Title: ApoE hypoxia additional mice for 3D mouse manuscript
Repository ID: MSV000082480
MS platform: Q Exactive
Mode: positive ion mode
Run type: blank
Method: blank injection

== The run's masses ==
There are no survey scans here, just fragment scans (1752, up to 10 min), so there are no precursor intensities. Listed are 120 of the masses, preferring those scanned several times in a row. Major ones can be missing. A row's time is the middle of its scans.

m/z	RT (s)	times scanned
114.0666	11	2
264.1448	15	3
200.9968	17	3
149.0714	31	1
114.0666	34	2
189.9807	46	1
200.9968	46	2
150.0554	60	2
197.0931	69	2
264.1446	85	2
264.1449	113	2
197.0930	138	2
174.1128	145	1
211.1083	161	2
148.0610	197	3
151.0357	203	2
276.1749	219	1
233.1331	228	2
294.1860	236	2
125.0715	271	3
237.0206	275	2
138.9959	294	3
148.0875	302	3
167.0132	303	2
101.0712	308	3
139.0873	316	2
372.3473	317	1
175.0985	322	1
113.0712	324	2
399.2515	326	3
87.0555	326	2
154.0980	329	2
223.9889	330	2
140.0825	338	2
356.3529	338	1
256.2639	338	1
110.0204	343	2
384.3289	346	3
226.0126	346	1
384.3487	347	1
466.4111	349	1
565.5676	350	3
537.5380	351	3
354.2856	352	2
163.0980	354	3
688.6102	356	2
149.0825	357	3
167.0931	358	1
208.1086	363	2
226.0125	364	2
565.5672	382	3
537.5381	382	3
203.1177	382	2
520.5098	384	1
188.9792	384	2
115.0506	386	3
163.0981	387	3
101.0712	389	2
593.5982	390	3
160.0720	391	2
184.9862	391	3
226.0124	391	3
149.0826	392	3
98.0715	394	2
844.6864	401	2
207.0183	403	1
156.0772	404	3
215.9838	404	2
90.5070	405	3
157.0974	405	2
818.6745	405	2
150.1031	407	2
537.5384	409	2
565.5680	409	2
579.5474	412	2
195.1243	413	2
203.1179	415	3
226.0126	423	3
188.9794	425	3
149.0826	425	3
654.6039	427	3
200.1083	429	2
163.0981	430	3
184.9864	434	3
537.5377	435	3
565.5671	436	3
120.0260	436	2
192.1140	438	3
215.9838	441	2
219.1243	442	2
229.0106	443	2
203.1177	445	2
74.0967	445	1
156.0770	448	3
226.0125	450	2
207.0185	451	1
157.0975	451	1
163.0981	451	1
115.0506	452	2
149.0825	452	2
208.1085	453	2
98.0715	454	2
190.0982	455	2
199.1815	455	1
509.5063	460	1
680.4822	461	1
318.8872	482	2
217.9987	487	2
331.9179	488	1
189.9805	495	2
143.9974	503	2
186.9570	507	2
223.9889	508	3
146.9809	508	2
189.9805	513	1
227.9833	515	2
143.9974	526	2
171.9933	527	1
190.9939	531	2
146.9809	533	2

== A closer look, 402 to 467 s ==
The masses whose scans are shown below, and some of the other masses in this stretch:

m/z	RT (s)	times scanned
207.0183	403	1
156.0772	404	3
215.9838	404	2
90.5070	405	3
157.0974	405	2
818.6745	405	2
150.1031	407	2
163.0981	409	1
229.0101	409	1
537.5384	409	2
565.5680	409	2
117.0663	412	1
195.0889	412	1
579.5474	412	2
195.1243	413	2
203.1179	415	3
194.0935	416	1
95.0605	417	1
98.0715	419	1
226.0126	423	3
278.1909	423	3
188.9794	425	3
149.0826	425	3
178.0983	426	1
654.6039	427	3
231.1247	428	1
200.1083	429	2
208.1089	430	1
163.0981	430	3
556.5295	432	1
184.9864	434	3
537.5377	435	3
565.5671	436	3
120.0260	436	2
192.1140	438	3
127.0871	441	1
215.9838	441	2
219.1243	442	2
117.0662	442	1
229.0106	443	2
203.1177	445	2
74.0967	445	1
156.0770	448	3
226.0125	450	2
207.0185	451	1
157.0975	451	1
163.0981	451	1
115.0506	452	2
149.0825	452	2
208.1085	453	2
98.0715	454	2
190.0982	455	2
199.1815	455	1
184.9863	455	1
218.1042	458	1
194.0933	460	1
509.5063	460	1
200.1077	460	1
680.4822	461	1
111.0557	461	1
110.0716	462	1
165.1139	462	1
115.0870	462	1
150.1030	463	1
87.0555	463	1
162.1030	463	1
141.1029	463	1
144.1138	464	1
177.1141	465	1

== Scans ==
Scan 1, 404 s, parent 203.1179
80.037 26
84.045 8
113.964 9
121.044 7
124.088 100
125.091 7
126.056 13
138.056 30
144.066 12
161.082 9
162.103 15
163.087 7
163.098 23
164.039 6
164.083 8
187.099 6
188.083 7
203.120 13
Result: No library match. Formula: undetermined. Low-mass fragments fit 162.103 C9H12N3+, 144.066 C6H10NO3+, 84.045 C4H6NO+.

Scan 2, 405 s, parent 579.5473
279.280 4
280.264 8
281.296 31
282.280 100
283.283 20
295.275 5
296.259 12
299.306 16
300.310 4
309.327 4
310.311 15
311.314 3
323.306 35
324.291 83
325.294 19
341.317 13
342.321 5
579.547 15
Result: Ion C36H71N2O3+, likely [M+H]+ of C36H70N2O3; structure open.
Ranked candidates for C36H70N2O3 [M+H]+:
  0.13 CCCCCCCCCCCCCCCC(=O)NCCN(C(C)=O)C(=O)CCCCCCCCCCCCCCC (in silico)
  0.03 CCCCCCCCCCCCCCCC(=O)N(CCNC(C)=O)C(=O)CCCCCCCCCCCCCCC (in silico)
  0.84 other
Assigned peaks:
  279.280 = C18H35N2+
  280.264 = C18H34NO+
  281.296 = C18H37N2+
  282.280 = C18H36NO+
  295.275 = C18H35N2O+
  296.259 = C18H34NO2+
  299.306 = C18H39N2O+
  310.311 = C20H40NO+
  323.306 = C20H39N2O+
  324.291 = C20H38NO2+
  341.317 = C20H41N2O2+
  579.547 = precursor

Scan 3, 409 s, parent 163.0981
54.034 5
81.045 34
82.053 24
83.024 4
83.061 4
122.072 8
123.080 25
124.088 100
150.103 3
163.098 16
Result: Composition C8H11N4+; not identified further.
Assigned peaks:
  54.034 = C3H4N+
  81.045 = C4H5N2+ loss of C4H6N2
  83.061 = C4H7N2+ loss of C4H4N2
  122.072 = C6H8N3+ loss of C2H3N
  123.080 = C6H9N3+•
  124.088 = C6H10N3+ loss of C2HN
  163.098 = precursor

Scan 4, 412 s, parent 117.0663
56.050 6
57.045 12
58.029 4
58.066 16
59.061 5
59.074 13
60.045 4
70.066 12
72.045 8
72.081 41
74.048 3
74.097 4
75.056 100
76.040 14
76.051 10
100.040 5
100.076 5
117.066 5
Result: Ion C4H9N2O2+, likely [M+H]+ of C4H8N2O2; structure open.
Ranked candidates for C4H8N2O2 [M+H]+:
  0.11 CC(=O)NNC(C)=O
  0.04 N-Acetylglycinamide, CC(=O)NCC(N)=O
  0.85 other
Assigned peaks:
  56.050 = C3H6N+ loss of CH3NO2
  57.045 = C2H5N2+ loss of C2H4O2
  58.029 = C2H4NO+ loss of C2H5NO
  58.066 = C3H8N+ loss of CHNO2
  59.061 = C2H7N2+ loss of C2H2O2
  72.045 = C3H6NO+ loss of CH3NO
  75.056 = C2H7N2O+ loss of C2H2O
  76.040 = C2H6NO2+ loss of C2H3N
  100.040 = C4H6NO2+ loss of NH3
  117.066 = precursor

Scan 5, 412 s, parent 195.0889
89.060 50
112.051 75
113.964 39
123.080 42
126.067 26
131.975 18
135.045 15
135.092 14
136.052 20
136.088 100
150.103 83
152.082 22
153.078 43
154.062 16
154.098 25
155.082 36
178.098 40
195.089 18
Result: Ion C8H11N4O2+, likely [M+H]+ of C8H10N4O2; structure open.
Assigned peaks:
  112.051 = C4H6N3O+ loss of C4H5NO
  123.080 = C6H9N3+•
  126.067 = C5H8N3O+ loss of C3H3NO
  136.052 = C6H6N3O+ loss of C2H5NO
  136.088 = C7H10N3+ loss of CHNO2
  152.082 = C7H10N3O+ loss of HNCO
  153.078 = C6H9N4O+ loss of C2H2O
  154.062 = C6H8N3O2+ loss of C2H3N
  155.082 = C7H11N2O2+ loss of CN2
  195.089 = precursor

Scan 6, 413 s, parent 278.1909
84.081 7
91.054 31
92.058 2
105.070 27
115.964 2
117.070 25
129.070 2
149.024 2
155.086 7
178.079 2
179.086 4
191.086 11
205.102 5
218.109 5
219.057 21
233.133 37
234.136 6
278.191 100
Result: Composition C20H24N+; not identified further. Class: Dibenzocycloheptenes.
Assigned peaks:
  84.081 = C5H10N+
  91.054 = C7H7+
  105.070 = C8H9+
  117.070 = C9H9+
  129.070 = C10H9+
  155.086 = C12H11+
  179.086 = C14H11+ loss of C6H13N
  191.086 = C15H11+ loss of C5H13N
  205.102 = C16H13+ loss of C4H11N
  218.109 = C17H14+•
  233.133 = C18H17+ loss of C2H7N
  278.191 = precursor

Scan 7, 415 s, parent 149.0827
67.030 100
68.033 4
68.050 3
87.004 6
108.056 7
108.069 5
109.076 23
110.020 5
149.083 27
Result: Composition C7H9N4+; not identified further.
Assigned peaks:
  67.030 = C3H3N2+ loss of C4H6N2
  108.056 = C5H6N3+ loss of C2H3N
  109.076 = C6H9N2+ loss of CN2
  149.083 = precursor

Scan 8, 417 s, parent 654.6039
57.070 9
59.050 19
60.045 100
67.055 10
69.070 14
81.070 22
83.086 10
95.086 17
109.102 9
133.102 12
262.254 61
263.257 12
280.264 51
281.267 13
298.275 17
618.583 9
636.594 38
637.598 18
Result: Ion C40H80NO5+, likely [M+H]+ of C40H79NO5; structure open. Class: Sphingolipids.
Assigned peaks:
  57.070 = C4H9+
  59.050 = C3H7O+
  60.045 = C2H6NO+
  67.055 = C5H7+
  69.070 = C5H9+
  81.070 = C6H9+
  83.086 = C6H11+
  95.086 = C7H11+
  109.102 = C8H13+
  133.102 = C10H13+
  262.254 = C18H32N+
  280.264 = C18H34NO+
  298.275 = C18H36NO2+
  618.583 = C40H76NO3+ loss of 2 H2O
  636.594 = C40H78NO4+ loss of H2O

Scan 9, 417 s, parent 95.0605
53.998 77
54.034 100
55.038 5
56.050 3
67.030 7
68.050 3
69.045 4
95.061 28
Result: Composition C5H7N2+; not identified further.
Assigned peaks:
  54.034 = C3H4N+ loss of C2H3N
  67.030 = C3H3N2+ loss of C2H4
  95.061 = precursor

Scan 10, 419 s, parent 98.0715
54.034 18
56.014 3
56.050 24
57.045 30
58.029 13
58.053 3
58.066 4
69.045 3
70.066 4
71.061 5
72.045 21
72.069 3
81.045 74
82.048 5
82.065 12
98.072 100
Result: Composition C4H8N3+; not identified further.
Assigned peaks:
  54.034 = C3H4N+ loss of CH4N2
  56.050 = C3H6N+ loss of CH2N2
  57.045 = C2H5N2+ loss of C2H3N
  58.066 = C3H8N+ loss of CN2
  71.061 = C3H7N2+ loss of HCN
  81.045 = C4H5N2+ loss of NH3
  98.072 = precursor

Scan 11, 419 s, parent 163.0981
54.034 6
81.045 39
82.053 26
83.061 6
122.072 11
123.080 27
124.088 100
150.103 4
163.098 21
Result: Composition C8H11N4+; not identified further.
Assigned peaks:
  54.034 = C3H4N+
  81.045 = C4H5N2+ loss of C4H6N2
  83.061 = C4H7N2+ loss of C4H4N2
  122.072 = C6H8N3+ loss of C2H3N
  123.080 = C6H9N3+•
  124.088 = C6H10N3+ loss of C2HN
  163.098 = precursor

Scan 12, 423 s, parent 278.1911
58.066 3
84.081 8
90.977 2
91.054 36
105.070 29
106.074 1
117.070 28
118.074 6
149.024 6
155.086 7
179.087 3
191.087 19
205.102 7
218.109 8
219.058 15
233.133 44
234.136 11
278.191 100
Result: Composition C20H24N+; not identified further. Class: Dibenzocycloheptenes.
Assigned peaks:
  58.066 = C3H8N+
  84.081 = C5H10N+
  91.054 = C7H7+
  105.070 = C8H9+
  117.070 = C9H9+
  155.086 = C12H11+
  179.087 = C14H11+ loss of C6H13N
  191.087 = C15H11+ loss of C5H13N
  205.102 = C16H13+ loss of C4H11N
  218.109 = C17H14+•
  233.133 = C18H17+ loss of C2H7N
  278.191 = precursor

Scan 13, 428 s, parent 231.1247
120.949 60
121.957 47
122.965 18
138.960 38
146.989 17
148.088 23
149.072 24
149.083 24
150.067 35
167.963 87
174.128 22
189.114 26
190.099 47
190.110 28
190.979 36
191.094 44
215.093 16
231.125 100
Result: Tentative composition C12H15N4O+. The call may need more than this one scan.

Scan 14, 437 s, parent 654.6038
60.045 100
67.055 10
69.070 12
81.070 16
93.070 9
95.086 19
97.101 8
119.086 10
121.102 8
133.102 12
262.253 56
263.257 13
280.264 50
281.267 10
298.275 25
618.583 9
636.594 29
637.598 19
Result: Ion C40H80NO5+, likely [M+H]+ of C40H79NO5; structure open. Class: Sphingolipids.
Assigned peaks:
  60.045 = C2H6NO+
  67.055 = C5H7+
  69.070 = C5H9+
  81.070 = C6H9+
  93.070 = C7H9+
  95.086 = C7H11+
  97.101 = C7H13+
  119.086 = C9H11+
  121.102 = C9H13+
  133.102 = C10H13+
  262.253 = C18H32N+
  280.264 = C18H34NO+
  298.275 = C18H36NO2+
  618.583 = C40H76NO3+ loss of 2 H2O
  636.594 = C40H78NO4+ loss of H2O

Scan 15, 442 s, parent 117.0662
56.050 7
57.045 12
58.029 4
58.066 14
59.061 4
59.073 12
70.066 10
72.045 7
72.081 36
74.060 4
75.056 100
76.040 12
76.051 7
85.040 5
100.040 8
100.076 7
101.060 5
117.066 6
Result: Ion C4H9N2O2+, likely [M+H]+ of C4H8N2O2; structure open.
Ranked candidates for C4H8N2O2 [M+H]+:
  0.11 CC(=O)NNC(C)=O
  0.04 N-Acetylglycinamide, CC(=O)NCC(N)=O
  0.85 other
Assigned peaks:
  56.050 = C3H6N+ loss of CH3NO2
  57.045 = C2H5N2+ loss of C2H4O2
  58.066 = C3H8N+ loss of CHNO2
  72.045 = C3H6NO+ loss of CH3NO
  74.060 = C3H8NO+ loss of HNCO
  75.056 = C2H7N2O+ loss of C2H2O
  76.040 = C2H6NO2+ loss of C2H3N
  85.040 = C3H5N2O+ loss of CH4O
  100.040 = C4H6NO2+ loss of NH3
  117.066 = precursor

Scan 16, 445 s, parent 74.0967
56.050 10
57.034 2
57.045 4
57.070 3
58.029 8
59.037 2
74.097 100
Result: Composition C4H12N+; not identified further. May be an in-source fragment.

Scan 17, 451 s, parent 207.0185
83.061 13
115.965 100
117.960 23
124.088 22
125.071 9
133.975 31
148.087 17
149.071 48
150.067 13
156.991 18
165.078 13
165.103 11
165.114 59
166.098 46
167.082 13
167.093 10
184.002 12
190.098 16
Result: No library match. Formula: undetermined. Low-mass fragments fit 83.061 C4H7N2+.

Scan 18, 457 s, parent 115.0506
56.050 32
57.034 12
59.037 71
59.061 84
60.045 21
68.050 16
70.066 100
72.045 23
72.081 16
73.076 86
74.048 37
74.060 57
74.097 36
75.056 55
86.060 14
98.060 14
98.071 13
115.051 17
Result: Tentative composition C4H7N2O2+. The call may need more than this one scan.

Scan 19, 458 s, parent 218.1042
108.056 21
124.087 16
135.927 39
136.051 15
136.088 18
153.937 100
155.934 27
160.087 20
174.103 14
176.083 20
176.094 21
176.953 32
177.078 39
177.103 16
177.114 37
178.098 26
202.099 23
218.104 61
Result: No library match. Formula: undetermined. Neutral losses: C2H2O to 176.094. Low-mass fragments fit 174.103 C10H12N3+, 160.087 C9H10N3+, 124.087 C6H10N3+, 108.056 C5H6N3+.

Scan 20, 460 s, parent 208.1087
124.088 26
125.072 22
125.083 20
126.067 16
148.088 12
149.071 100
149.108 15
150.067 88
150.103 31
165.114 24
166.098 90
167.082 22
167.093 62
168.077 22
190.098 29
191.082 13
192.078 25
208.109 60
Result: Composition C10H14N3O2+; not identified further.
Assigned peaks:
  124.088 = C6H10N3+ loss of C4H4O2
  125.072 = C6H9N2O+ loss of C4H5NO
  126.067 = C5H8N3O+ loss of C5H6O
  148.088 = C8H10N3+ loss of C2H4O2
  149.071 = C8H9N2O+ loss of C2H5NO
  149.108 = C9H13N2+ loss of CHNO2
  150.067 = C7H8N3O+ loss of C3H6O
  150.103 = C8H12N3+ loss of C2H2O2
  166.098 = C8H12N3O+ loss of C2H2O
  167.082 = C8H11N2O2+ loss of C2H3N
  168.077 = C7H10N3O2+ loss of C3H4
  190.098 = C10H12N3O+ loss of H2O
  191.082 = C10H11N2O2+ loss of NH3
  192.078 = C9H10N3O2+ loss of CH4
  208.109 = precursor

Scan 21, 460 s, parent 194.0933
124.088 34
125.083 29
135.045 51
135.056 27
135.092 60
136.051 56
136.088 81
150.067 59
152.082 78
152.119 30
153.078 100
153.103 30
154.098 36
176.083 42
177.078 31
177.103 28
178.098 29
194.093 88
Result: Ion C9H12N3O2+, likely [M+H]+ of C9H11N3O2; structure open.
Assigned peaks:
  124.088 = C6H10N3+ loss of C3H2O2
  135.045 = C8H7O2+ loss of CH5N3
  135.056 = C7H7N2O+ loss of C2H5NO
  135.092 = C8H11N2+ loss of CHNO2
  136.051 = C6H6N3O+ loss of C3H6O
  136.088 = C7H10N3+ loss of C2H2O2
  150.067 = C7H8N3O+ loss of C2H4O
  152.082 = C7H10N3O+ loss of C2H2O
  176.083 = C9H10N3O+ loss of H2O
  194.093 = precursor

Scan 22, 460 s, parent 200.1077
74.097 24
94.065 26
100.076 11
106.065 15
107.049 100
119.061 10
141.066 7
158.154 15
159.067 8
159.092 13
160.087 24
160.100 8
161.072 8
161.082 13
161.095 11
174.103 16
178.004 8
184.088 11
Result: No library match. Tentative formulas, best first: C13H14NO+, score 0.41. Low-mass fragments fit 160.087 C9H10N3+, 159.092 C10H11N2+, 159.067 C8H7N4+, 107.049 C7H7O+, 106.065 C7H8N+, 94.065 C6H8N+, 74.097 C4H12N+.

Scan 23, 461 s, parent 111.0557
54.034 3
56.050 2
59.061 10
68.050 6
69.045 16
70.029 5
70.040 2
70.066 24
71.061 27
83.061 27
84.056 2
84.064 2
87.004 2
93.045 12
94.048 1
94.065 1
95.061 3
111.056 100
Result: Ion C5H7N2O+, likely [M+H]+ of C5H6N2O; structure open.
Assigned peaks:
  54.034 = C3H4N+ loss of C2H3NO
  56.050 = C3H6N+ loss of C2HNO
  68.050 = C4H6N+ loss of HNCO
  69.045 = C3H5N2+ loss of C2H2O
  70.029 = C3H4NO+ loss of C2H3N
  83.061 = C4H7N2+ loss of CO
  93.045 = C5H5N2+ loss of H2O
  111.056 = precursor

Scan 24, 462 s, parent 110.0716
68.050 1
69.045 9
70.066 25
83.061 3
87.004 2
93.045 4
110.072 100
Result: Composition C5H8N3+; not identified further.
Assigned peaks:
  68.050 = C4H6N+ loss of CH2N2
  69.045 = C3H5N2+ loss of C2H3N
  70.066 = C4H8N+ loss of CN2
  83.061 = C4H7N2+ loss of HCN
  93.045 = C5H5N2+ loss of NH3
  110.072 = precursor

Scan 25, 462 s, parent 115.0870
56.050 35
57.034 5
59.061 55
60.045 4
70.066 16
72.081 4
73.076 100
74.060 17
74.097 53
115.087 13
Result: Ion C5H11N2O+, likely [M+H]+ of C5H10N2O; structure open.
Assigned peaks:
  56.050 = C3H6N+ loss of C2H5NO
  57.034 = C3H5O+ loss of C2H6N2
  59.061 = C2H7N2+ loss of C3H4O
  70.066 = C4H8N+ loss of CH3NO
  73.076 = C3H9N2+ loss of C2H2O
  74.060 = C3H8NO+ loss of C2H3N
  115.087 = precursor

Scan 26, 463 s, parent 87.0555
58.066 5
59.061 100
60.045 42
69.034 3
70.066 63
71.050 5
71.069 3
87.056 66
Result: Ion C3H7N2O+, likely [M+H]+ of C3H6N2O; structure open. Class: Carboxylic acids and derivatives.
Ranked candidates for C3H6N2O [M+H]+:
  0.28 N-methanimidoyl-N-methylformamide, CN(C=N)C=O
  0.07 3-aminoazetidin-2-one, NC1CNC1=O
  0.05 N-(methyliminomethyl)formamide, CN=CNC=O
  0.60 other
Assigned peaks:
  59.061 = C2H7N2+ loss of CO
  60.045 = C2H6NO+ loss of HCN
  87.056 = precursor

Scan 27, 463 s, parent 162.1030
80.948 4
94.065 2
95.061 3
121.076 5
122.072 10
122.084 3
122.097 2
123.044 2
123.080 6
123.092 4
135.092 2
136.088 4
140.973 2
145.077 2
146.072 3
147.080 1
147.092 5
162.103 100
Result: Tentative composition C9H12N3+.
Assigned peaks:
  94.065 = C6H8N+ loss of C3H4N2
  95.061 = C5H7N2+ loss of C4H5N
  121.076 = C7H9N2+ loss of C2H3N
  122.072 = C6H8N3+ loss of C3H4
  122.084 = C7H10N2+•
  122.097 = C8H12N+ loss of CN2
  123.080 = C6H9N3+•
  123.092 = C7H11N2+ loss of C2HN
  135.092 = C8H11N2+ loss of HCN
  136.088 = C7H10N3+ loss of C2H2
  145.077 = C9H9N2+ loss of NH3
  146.072 = C8H8N3+ loss of CH4
  147.080 = C8H9N3+•
  162.103 = precursor

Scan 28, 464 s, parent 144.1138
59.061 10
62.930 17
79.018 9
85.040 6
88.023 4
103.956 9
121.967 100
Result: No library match. Formula: undetermined. Low-mass fragments fit 85.040 C3H5N2O+, 59.061 C2H7N2+.

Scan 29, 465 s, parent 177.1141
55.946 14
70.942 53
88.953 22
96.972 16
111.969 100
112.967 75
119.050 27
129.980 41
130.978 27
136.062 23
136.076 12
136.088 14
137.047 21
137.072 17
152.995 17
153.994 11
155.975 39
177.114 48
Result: Tentative composition C9H13N4+. The call may need more than this one scan. Much of the strong signal is not assigned to this ion.

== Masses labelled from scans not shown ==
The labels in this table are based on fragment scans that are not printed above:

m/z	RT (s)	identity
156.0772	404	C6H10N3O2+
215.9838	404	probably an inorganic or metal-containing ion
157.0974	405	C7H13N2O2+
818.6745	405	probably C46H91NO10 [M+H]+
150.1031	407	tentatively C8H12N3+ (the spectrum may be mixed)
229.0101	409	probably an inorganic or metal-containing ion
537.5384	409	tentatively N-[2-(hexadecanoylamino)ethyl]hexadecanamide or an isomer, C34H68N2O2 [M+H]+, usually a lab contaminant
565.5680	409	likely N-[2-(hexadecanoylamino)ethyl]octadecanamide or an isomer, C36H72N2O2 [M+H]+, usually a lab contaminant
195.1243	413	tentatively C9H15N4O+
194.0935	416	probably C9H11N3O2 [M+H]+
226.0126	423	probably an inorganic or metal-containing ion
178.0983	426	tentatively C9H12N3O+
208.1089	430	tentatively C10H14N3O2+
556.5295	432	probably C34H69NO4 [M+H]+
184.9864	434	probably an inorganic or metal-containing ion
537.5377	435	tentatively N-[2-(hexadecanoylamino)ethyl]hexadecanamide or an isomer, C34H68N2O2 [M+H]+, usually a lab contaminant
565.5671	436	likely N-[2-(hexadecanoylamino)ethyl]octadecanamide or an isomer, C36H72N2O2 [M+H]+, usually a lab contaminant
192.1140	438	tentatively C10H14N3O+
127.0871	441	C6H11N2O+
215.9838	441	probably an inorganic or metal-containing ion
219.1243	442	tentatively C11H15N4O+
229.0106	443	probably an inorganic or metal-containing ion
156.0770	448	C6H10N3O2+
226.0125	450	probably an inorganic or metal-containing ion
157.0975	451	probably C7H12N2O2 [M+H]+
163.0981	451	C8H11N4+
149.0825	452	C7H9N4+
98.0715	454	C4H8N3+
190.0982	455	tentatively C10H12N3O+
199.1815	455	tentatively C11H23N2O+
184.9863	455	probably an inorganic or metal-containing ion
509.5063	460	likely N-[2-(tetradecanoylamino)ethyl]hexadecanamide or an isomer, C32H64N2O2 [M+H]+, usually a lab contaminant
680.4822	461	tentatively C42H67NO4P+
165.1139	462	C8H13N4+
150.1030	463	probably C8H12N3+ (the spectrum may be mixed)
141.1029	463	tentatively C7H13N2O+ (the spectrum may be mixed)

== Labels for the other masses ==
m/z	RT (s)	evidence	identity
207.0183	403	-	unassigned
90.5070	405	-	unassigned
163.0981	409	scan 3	C8H11N4+
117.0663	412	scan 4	probably C4H8N2O2 [M+H]+
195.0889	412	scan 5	probably C8H10N4O2 [M+H]+
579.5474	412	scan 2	probably C36H70N2O3 [M+H]+
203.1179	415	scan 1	unassigned
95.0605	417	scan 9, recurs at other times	C5H7N2+ (perhaps background, or a peak's tail)
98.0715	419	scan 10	C4H8N3+
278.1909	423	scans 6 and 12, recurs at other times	C20H24N+ (perhaps background, or a peak's tail)
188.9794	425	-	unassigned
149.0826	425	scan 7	C7H9N4+
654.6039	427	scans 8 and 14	probably C40H79NO5 [M+H]+
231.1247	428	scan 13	tentatively C12H15N4O+
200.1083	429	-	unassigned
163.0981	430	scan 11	C8H11N4+
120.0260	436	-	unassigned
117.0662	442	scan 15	probably C4H8N2O2 [M+H]+
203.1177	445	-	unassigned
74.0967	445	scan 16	probably C4H12N+
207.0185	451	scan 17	unassigned
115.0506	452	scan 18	tentatively C4H7N2O2+
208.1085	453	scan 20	C10H14N3O2+
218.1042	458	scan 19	unassigned
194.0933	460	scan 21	probably C9H11N3O2 [M+H]+
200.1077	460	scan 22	unassigned
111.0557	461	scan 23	probably C5H6N2O [M+H]+
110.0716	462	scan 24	C5H8N3+
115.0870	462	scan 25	probably C5H10N2O [M+H]+
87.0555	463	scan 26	probably C3H6N2O [M+H]+
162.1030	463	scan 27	tentatively C9H12N3+
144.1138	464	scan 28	unassigned
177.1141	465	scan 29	tentatively C9H13N4+ (the spectrum may be mixed)